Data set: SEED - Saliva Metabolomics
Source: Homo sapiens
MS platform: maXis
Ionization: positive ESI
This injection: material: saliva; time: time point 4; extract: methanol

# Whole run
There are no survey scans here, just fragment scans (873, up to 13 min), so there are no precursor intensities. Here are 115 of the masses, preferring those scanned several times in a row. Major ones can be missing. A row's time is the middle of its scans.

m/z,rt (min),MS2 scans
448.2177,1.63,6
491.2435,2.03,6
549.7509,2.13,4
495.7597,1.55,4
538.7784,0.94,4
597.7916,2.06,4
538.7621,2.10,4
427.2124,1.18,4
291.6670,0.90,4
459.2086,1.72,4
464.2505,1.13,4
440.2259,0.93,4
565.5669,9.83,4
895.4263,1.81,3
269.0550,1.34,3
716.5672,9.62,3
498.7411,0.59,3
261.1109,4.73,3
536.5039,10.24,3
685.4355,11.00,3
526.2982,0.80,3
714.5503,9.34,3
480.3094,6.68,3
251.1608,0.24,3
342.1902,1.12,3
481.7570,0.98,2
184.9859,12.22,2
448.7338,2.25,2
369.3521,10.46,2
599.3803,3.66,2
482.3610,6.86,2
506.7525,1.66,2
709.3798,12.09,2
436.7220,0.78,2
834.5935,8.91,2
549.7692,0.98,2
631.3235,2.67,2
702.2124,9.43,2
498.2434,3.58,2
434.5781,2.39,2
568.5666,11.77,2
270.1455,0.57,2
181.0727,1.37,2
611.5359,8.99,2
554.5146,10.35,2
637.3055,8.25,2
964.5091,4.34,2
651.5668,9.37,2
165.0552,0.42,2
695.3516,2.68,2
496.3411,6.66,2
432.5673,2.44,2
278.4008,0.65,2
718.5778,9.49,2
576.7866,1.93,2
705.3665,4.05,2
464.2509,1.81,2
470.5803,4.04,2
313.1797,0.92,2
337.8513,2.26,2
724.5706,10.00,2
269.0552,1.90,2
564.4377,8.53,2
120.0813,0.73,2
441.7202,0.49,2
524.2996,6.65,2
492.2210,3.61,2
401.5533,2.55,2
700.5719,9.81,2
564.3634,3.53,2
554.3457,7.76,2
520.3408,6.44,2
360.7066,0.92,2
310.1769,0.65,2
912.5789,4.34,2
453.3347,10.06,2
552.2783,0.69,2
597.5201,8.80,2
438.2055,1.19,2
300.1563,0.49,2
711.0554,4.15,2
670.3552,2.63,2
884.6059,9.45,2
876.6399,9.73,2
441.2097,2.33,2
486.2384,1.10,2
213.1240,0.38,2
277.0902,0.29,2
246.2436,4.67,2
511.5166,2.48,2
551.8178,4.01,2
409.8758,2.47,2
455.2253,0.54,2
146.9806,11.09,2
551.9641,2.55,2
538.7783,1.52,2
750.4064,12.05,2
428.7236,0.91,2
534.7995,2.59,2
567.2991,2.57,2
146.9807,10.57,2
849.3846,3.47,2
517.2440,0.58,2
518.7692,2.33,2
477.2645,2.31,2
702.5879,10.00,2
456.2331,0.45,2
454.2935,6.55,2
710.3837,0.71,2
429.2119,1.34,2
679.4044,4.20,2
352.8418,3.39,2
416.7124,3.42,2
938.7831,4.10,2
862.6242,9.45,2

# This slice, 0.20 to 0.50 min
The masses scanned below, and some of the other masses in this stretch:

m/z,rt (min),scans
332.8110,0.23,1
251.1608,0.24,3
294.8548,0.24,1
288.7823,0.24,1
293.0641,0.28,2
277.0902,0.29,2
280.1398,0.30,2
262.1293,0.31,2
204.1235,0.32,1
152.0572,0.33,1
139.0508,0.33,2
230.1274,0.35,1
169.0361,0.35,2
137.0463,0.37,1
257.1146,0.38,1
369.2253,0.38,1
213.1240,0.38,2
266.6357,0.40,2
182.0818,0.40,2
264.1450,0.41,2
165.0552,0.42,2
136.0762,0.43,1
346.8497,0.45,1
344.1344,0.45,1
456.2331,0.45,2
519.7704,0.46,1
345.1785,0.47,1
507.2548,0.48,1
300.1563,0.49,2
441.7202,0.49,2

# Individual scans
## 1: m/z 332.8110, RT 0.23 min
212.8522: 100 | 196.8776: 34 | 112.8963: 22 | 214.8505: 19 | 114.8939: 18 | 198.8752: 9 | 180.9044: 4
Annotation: Reads as inorganic or metal-containing ion.

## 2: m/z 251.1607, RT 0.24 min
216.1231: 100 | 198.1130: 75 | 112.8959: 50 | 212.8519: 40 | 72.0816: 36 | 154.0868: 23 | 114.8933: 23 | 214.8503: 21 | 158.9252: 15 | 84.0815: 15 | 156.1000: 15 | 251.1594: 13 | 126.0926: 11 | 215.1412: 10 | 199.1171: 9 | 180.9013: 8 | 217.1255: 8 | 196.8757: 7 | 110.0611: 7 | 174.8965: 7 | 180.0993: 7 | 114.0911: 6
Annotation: C10H23N2O5+; most likely C10H22N2O5 as [M+H]+. No structure assigned. This scan alone may not settle the call.
Candidates for C10H22N2O5 [M+H]+, with the chance of each:
- NCCCCNCC(=O)C(O)C(O)C(O)CO (in silico) 9%
- NCCCCNCC1(O)OCC(O)C(O)C1O (in silico) 6%
- NCCCCNC(C=O)C(O)C(O)C(O)CO (in silico) 3%
- none of these 82%
Assigned peaks:
- 72.0816 = C4H10N+ loss of C6H13NO5
- 84.0815 = C5H10N+ loss of C5H13NO5
- 110.0611 = C6H8NO+
- 114.0911 = C6H12NO+ loss of C4H11NO4
- 126.0926 = C7H12NO+
- 154.0868 = C8H12NO2+
- 198.1130 = C10H16NO3+ loss of 2 H2O + NH3
- 215.1412 = C10H19N2O3+ loss of 2 H2O
- 216.1231 = C10H18NO4+ loss of H2O + NH3
- 251.1594 = C10H23N2O5+ (precursor)

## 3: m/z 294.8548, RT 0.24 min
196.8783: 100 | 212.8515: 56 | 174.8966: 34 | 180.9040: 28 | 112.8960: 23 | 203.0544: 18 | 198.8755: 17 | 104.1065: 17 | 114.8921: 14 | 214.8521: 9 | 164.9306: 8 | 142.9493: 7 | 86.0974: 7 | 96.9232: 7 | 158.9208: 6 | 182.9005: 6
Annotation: Reads as inorganic or metal-containing ion.

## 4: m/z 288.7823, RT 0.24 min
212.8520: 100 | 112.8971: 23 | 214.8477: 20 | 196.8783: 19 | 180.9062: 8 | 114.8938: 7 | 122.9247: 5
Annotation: Reads as inorganic or metal-containing ion.

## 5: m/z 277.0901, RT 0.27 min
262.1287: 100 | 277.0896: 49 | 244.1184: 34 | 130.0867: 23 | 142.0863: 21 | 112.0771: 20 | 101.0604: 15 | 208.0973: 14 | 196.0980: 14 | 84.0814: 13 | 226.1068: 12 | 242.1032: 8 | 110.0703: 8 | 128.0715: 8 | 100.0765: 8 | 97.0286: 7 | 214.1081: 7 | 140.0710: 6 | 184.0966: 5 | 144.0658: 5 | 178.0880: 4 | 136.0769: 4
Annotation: Low-mass fragments fit 84.0814 C5H10N+.

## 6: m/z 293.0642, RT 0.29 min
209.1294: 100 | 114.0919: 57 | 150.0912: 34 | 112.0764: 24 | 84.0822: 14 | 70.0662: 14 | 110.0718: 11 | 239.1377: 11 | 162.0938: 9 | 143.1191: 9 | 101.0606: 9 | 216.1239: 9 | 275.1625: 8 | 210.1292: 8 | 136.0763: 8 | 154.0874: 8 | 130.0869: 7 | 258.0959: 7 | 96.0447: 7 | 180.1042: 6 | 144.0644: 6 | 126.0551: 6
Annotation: Low-mass fragments fit 84.0822 C5H10N+, 70.0662 C4H8N+.

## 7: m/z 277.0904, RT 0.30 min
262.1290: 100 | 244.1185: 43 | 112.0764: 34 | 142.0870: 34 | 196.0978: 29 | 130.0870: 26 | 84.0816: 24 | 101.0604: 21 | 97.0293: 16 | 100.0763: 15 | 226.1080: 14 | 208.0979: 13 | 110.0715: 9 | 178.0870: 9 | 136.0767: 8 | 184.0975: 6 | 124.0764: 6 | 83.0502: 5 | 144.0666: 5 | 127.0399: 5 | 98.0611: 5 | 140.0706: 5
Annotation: Low-mass fragments fit 144.0666 C6H10NO3+, 97.0293 C5H5O2+, 84.0816 C5H10N+, 83.0502 C5H7O+.

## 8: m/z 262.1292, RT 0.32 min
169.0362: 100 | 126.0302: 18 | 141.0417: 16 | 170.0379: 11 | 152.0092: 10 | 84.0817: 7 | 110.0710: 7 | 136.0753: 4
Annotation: The ion is C11H20NO6+. This ion alone may not settle the call. Some main peaks are unassigned, so the spectrum may be mixed.

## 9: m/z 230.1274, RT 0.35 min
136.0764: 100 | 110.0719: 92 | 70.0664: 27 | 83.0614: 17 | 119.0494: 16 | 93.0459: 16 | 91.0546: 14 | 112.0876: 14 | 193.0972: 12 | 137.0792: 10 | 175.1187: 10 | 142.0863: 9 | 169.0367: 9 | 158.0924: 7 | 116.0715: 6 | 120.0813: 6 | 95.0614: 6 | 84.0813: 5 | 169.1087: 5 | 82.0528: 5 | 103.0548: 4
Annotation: Low-mass fragments fit 120.0813 C8H10N+, 95.0614 C5H7N2+, 91.0546 C7H7+, 84.0813 C5H10N+, 83.0614 C4H7N2+, 70.0664 C4H8N+.

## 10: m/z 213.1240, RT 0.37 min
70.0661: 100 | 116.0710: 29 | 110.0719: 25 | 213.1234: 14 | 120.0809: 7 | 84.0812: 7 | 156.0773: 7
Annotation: Tentatively Pro-Pro, O=C(O)C1CCCN1C(=O)C1CCCN1 or a related isomer (C10H16N2O3, [M+H]+).
Assigned peaks:
- 70.0661 = C4H8N+ loss of C6H9NO3
- 84.0812 = C5H10N+ loss of C5H7NO3
- 116.0710 = C5H10NO2+ loss of C5H7NO
- 120.0809 = C8H10N+ loss of C2H7NO3
- 213.1234 = C10H17N2O3+ (precursor)

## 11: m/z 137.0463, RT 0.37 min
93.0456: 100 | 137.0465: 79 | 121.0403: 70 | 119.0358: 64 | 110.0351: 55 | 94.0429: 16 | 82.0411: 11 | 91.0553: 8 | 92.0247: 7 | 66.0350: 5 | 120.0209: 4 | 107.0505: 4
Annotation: C5H5N4O+; most likely C5H4N4O as [M+H]+. No structure assigned.

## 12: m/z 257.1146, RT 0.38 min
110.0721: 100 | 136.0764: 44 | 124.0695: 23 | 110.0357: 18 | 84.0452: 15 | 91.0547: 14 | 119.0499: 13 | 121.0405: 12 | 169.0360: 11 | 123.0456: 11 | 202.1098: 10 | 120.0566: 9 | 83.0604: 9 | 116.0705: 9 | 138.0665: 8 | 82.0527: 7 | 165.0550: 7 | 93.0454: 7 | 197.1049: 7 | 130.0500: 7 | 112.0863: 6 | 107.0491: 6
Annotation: Low-mass fragments fit 130.0500 C5H8NO3+, 123.0456 C7H7O2+, 116.0705 C5H10NO2+, 91.0547 C7H7+, 84.0452 C4H6NO+, 83.0604 C4H7N2+. Formula candidates: C11H17N2O5+, score 0.10.

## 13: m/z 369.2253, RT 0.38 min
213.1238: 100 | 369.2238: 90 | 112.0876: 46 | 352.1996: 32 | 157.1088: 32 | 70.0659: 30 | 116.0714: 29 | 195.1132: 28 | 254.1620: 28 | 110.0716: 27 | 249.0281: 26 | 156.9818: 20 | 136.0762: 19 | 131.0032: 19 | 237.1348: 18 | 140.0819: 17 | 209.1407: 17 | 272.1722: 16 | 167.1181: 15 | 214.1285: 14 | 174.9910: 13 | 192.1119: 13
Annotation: Likely H-arg-pro-pro-oh sulfate salt, NC(N)=NCCCC(N)C(=O)N1CCCC1C(=O)N1CCCC1C(=O)O or a close isomer (C16H28N6O4, [M+H]+).
Assigned peaks:
- 70.0659 = C4H8N+
- 110.0716 = C5H8N3+
- 112.0876 = C5H10N3+
- 116.0714 = C5H10NO2+
- 136.0762 = C8H10NO+
- 140.0819 = C6H10N3O+
- 157.1088 = C6H13N4O+
- 167.1181 = C9H15N2O+
- 195.1132 = C10H15N2O2+ loss of C6H14N4O2
- 209.1407 = C10H17N4O+ loss of C6H12N2O3
- 213.1238 = C10H17N2O3+ loss of C6H12N4O
- 237.1348 = C11H17N4O2+ loss of C5H12N2O2
- 254.1620 = C11H20N5O2+ loss of C5H9NO2
- 272.1722 = C11H22N5O3+ loss of C5H7NO
- 352.1996 = C16H26N5O4+ loss of NH3
- 369.2238 = C16H29N6O4+ (precursor)

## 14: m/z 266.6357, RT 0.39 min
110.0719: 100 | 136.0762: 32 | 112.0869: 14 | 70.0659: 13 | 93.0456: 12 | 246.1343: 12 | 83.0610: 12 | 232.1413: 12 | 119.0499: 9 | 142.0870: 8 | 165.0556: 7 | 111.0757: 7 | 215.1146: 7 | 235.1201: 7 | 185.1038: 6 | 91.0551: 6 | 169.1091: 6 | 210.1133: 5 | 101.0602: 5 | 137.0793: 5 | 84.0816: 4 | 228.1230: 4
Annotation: No annotation.

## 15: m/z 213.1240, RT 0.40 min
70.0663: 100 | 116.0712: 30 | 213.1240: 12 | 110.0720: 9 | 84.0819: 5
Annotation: Tentatively Pro-Pro, O=C(O)C1CCCN1C(=O)C1CCCN1 or a related isomer (C10H16N2O3, [M+H]+).
Assigned peaks:
- 70.0663 = C4H8N+ loss of C6H9NO3
- 84.0819 = C5H10N+ loss of C5H7NO3
- 116.0712 = C5H10NO2+ loss of C5H7NO
- 213.1240 = C10H17N2O3+ (precursor)

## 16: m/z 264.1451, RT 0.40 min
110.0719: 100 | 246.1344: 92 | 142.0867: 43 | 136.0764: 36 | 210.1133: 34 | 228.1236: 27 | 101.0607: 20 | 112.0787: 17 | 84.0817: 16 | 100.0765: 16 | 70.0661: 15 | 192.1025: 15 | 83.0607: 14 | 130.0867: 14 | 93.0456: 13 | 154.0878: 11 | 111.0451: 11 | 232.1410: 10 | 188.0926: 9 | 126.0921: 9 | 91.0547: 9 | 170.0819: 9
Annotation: Tentative composition C11H22NO6+.
Assigned peaks:
- 70.0661 = C4H8N+ loss of C7H14O6
- 84.0817 = C5H10N+ loss of C6H12O6
- 91.0547 = C7H7+
- 100.0765 = C5H10NO+ loss of C6H12O5
- 101.0607 = C5H9O2+ loss of C6H13NO4
- 111.0451 = C6H7O2+
- 126.0921 = C7H12NO+ loss of C4H10O5
- 130.0867 = C6H12NO2+ loss of C5H10O4
- 136.0764 = C8H10NO+
- 142.0867 = C7H12NO2+ loss of C4H10O4
- 154.0878 = C8H12NO2+
- 170.0819 = C8H12NO3+
- 188.0926 = C8H14NO4+ loss of C3H8O2
- 192.1025 = C11H14NO2+
- 210.1133 = C11H16NO3+ loss of 3 H2O
- 228.1236 = C11H18NO4+ loss of 2 H2O
- 246.1344 = C11H20NO5+ loss of H2O

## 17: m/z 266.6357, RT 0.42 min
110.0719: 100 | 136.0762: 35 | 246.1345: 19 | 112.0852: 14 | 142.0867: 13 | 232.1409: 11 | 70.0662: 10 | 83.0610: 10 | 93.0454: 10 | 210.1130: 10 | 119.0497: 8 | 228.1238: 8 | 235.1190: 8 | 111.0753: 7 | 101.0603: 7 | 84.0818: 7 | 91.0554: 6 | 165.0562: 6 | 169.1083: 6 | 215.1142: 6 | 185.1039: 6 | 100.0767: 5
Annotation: Not annotated.

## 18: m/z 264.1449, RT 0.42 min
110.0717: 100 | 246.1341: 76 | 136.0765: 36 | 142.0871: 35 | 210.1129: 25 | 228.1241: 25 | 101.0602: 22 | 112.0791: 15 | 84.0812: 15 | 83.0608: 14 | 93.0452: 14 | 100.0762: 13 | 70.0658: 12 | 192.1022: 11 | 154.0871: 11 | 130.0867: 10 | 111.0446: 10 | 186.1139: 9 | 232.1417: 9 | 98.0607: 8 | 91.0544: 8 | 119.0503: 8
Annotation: Tentative composition C11H22NO6+.
Assigned peaks:
- 70.0658 = C4H8N+ loss of C7H14O6
- 84.0812 = C5H10N+ loss of C6H12O6
- 91.0544 = C7H7+
- 98.0607 = C5H8NO+ loss of C6H14O5
- 100.0762 = C5H10NO+ loss of C6H12O5
- 101.0602 = C5H9O2+ loss of C6H13NO4
- 111.0446 = C6H7O2+
- 119.0503 = C8H7O+
- 130.0867 = C6H12NO2+ loss of C5H10O4
- 136.0765 = C8H10NO+
- 142.0871 = C7H12NO2+ loss of C4H10O4
- 154.0871 = C8H12NO2+
- 186.1139 = C9H16NO3+ loss of C2H6O3
- 192.1022 = C11H14NO2+
- 210.1129 = C11H16NO3+ loss of 3 H2O
- 228.1241 = C11H18NO4+ loss of 2 H2O
- 246.1341 = C11H20NO5+ loss of H2O

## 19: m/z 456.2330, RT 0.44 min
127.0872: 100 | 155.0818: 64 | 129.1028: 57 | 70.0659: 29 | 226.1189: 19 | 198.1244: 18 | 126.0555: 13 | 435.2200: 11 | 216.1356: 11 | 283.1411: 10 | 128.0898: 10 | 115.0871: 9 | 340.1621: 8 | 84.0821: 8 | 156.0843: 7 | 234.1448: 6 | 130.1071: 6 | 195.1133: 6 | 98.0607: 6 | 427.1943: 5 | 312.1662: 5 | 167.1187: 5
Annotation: Low-mass fragments fit 115.0871 C5H11N2O+, 84.0821 C5H10N+, 70.0659 C4H8N+. Formula candidates: C25H34N3O3S+, score 0.34.

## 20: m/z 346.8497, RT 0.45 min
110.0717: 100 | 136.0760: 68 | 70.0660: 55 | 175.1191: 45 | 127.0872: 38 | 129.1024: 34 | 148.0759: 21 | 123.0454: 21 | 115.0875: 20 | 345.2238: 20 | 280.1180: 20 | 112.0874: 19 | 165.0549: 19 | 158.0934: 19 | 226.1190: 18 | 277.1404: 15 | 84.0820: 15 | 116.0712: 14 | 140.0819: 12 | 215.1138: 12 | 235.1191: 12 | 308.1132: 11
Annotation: Low-mass fragments fit 140.0819 C6H10N3O+, 123.0454 C7H7O2+, 116.0712 C5H10NO2+, 115.0875 C5H11N2O+, 84.0820 C5H10N+, 70.0660 C4H8N+.

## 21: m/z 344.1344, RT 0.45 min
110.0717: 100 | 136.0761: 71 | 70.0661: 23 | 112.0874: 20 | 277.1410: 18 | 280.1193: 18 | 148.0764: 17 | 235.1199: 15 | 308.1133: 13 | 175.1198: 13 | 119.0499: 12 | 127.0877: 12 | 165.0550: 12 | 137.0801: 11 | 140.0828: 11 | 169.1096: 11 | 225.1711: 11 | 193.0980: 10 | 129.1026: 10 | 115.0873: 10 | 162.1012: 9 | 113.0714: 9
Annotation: Precursor loses 2 H2O to 308.1133, CH2O2 + H2O to 280.1193. Low-mass fragments fit 127.0877 C6H11N2O+, 115.0873 C5H11N2O+, 113.0714 C5H9N2O+, 70.0661 C4H8N+.

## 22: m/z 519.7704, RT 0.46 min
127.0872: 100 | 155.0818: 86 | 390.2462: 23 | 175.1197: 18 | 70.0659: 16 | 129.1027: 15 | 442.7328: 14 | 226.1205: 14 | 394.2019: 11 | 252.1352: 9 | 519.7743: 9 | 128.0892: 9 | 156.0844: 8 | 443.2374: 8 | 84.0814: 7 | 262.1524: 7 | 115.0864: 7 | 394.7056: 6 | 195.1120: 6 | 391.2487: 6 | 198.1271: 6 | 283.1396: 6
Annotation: Low-mass fragments fit 115.0864 C5H11N2O+, 84.0814 C5H10N+, 70.0659 C4H8N+.

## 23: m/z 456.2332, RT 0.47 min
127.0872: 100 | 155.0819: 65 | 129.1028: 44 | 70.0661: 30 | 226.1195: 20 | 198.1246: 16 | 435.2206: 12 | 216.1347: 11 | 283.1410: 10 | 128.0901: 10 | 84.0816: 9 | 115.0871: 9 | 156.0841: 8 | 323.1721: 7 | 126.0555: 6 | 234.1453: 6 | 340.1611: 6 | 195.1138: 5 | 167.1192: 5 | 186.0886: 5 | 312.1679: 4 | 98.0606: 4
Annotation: Low-mass fragments fit 115.0871 C5H11N2O+, 84.0816 C5H10N+, 70.0661 C4H8N+. Formula candidates: C25H34N3O3S+, score 0.34.

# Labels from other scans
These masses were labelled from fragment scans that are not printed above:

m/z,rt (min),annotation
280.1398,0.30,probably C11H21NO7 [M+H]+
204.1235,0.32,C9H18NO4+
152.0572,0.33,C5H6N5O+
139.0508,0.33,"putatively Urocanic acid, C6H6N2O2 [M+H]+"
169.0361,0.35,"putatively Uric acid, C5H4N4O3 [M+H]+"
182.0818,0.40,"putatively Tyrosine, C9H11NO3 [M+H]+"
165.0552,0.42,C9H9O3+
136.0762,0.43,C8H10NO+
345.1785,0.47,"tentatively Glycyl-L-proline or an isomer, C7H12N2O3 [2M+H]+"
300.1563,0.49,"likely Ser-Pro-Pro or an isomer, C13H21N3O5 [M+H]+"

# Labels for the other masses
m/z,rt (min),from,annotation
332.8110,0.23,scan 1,probably an inorganic or metal-containing ion
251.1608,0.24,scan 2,probably C10H22N2O5 [M+H]+
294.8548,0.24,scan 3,probably an inorganic or metal-containing ion
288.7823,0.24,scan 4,probably an inorganic or metal-containing ion
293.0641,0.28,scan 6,unassigned
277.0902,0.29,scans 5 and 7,unassigned
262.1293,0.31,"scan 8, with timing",probably [M+H-H2O]+ of the molecule that gives 280.1398 (C11H21NO7)
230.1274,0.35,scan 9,unassigned
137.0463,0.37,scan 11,probably C5H4N4O [M+H]+
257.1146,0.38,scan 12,unassigned
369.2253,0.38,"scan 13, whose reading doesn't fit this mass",unassigned
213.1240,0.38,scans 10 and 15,"tentatively Pro-Pro or an isomer, C10H16N2O3 [M+H]+"
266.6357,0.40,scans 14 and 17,unassigned
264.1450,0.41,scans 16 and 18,tentatively C11H22NO6+
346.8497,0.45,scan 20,unassigned
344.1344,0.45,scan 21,unassigned
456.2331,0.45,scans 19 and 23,unassigned
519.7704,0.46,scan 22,unassigned
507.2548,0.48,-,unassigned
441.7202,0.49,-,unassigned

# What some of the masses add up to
- At 0.30 min, 2 masses probably come from one molecule, C11H21NO7: 280.1398 [M+H]+ and 262.1293 [M+H-H2O]+.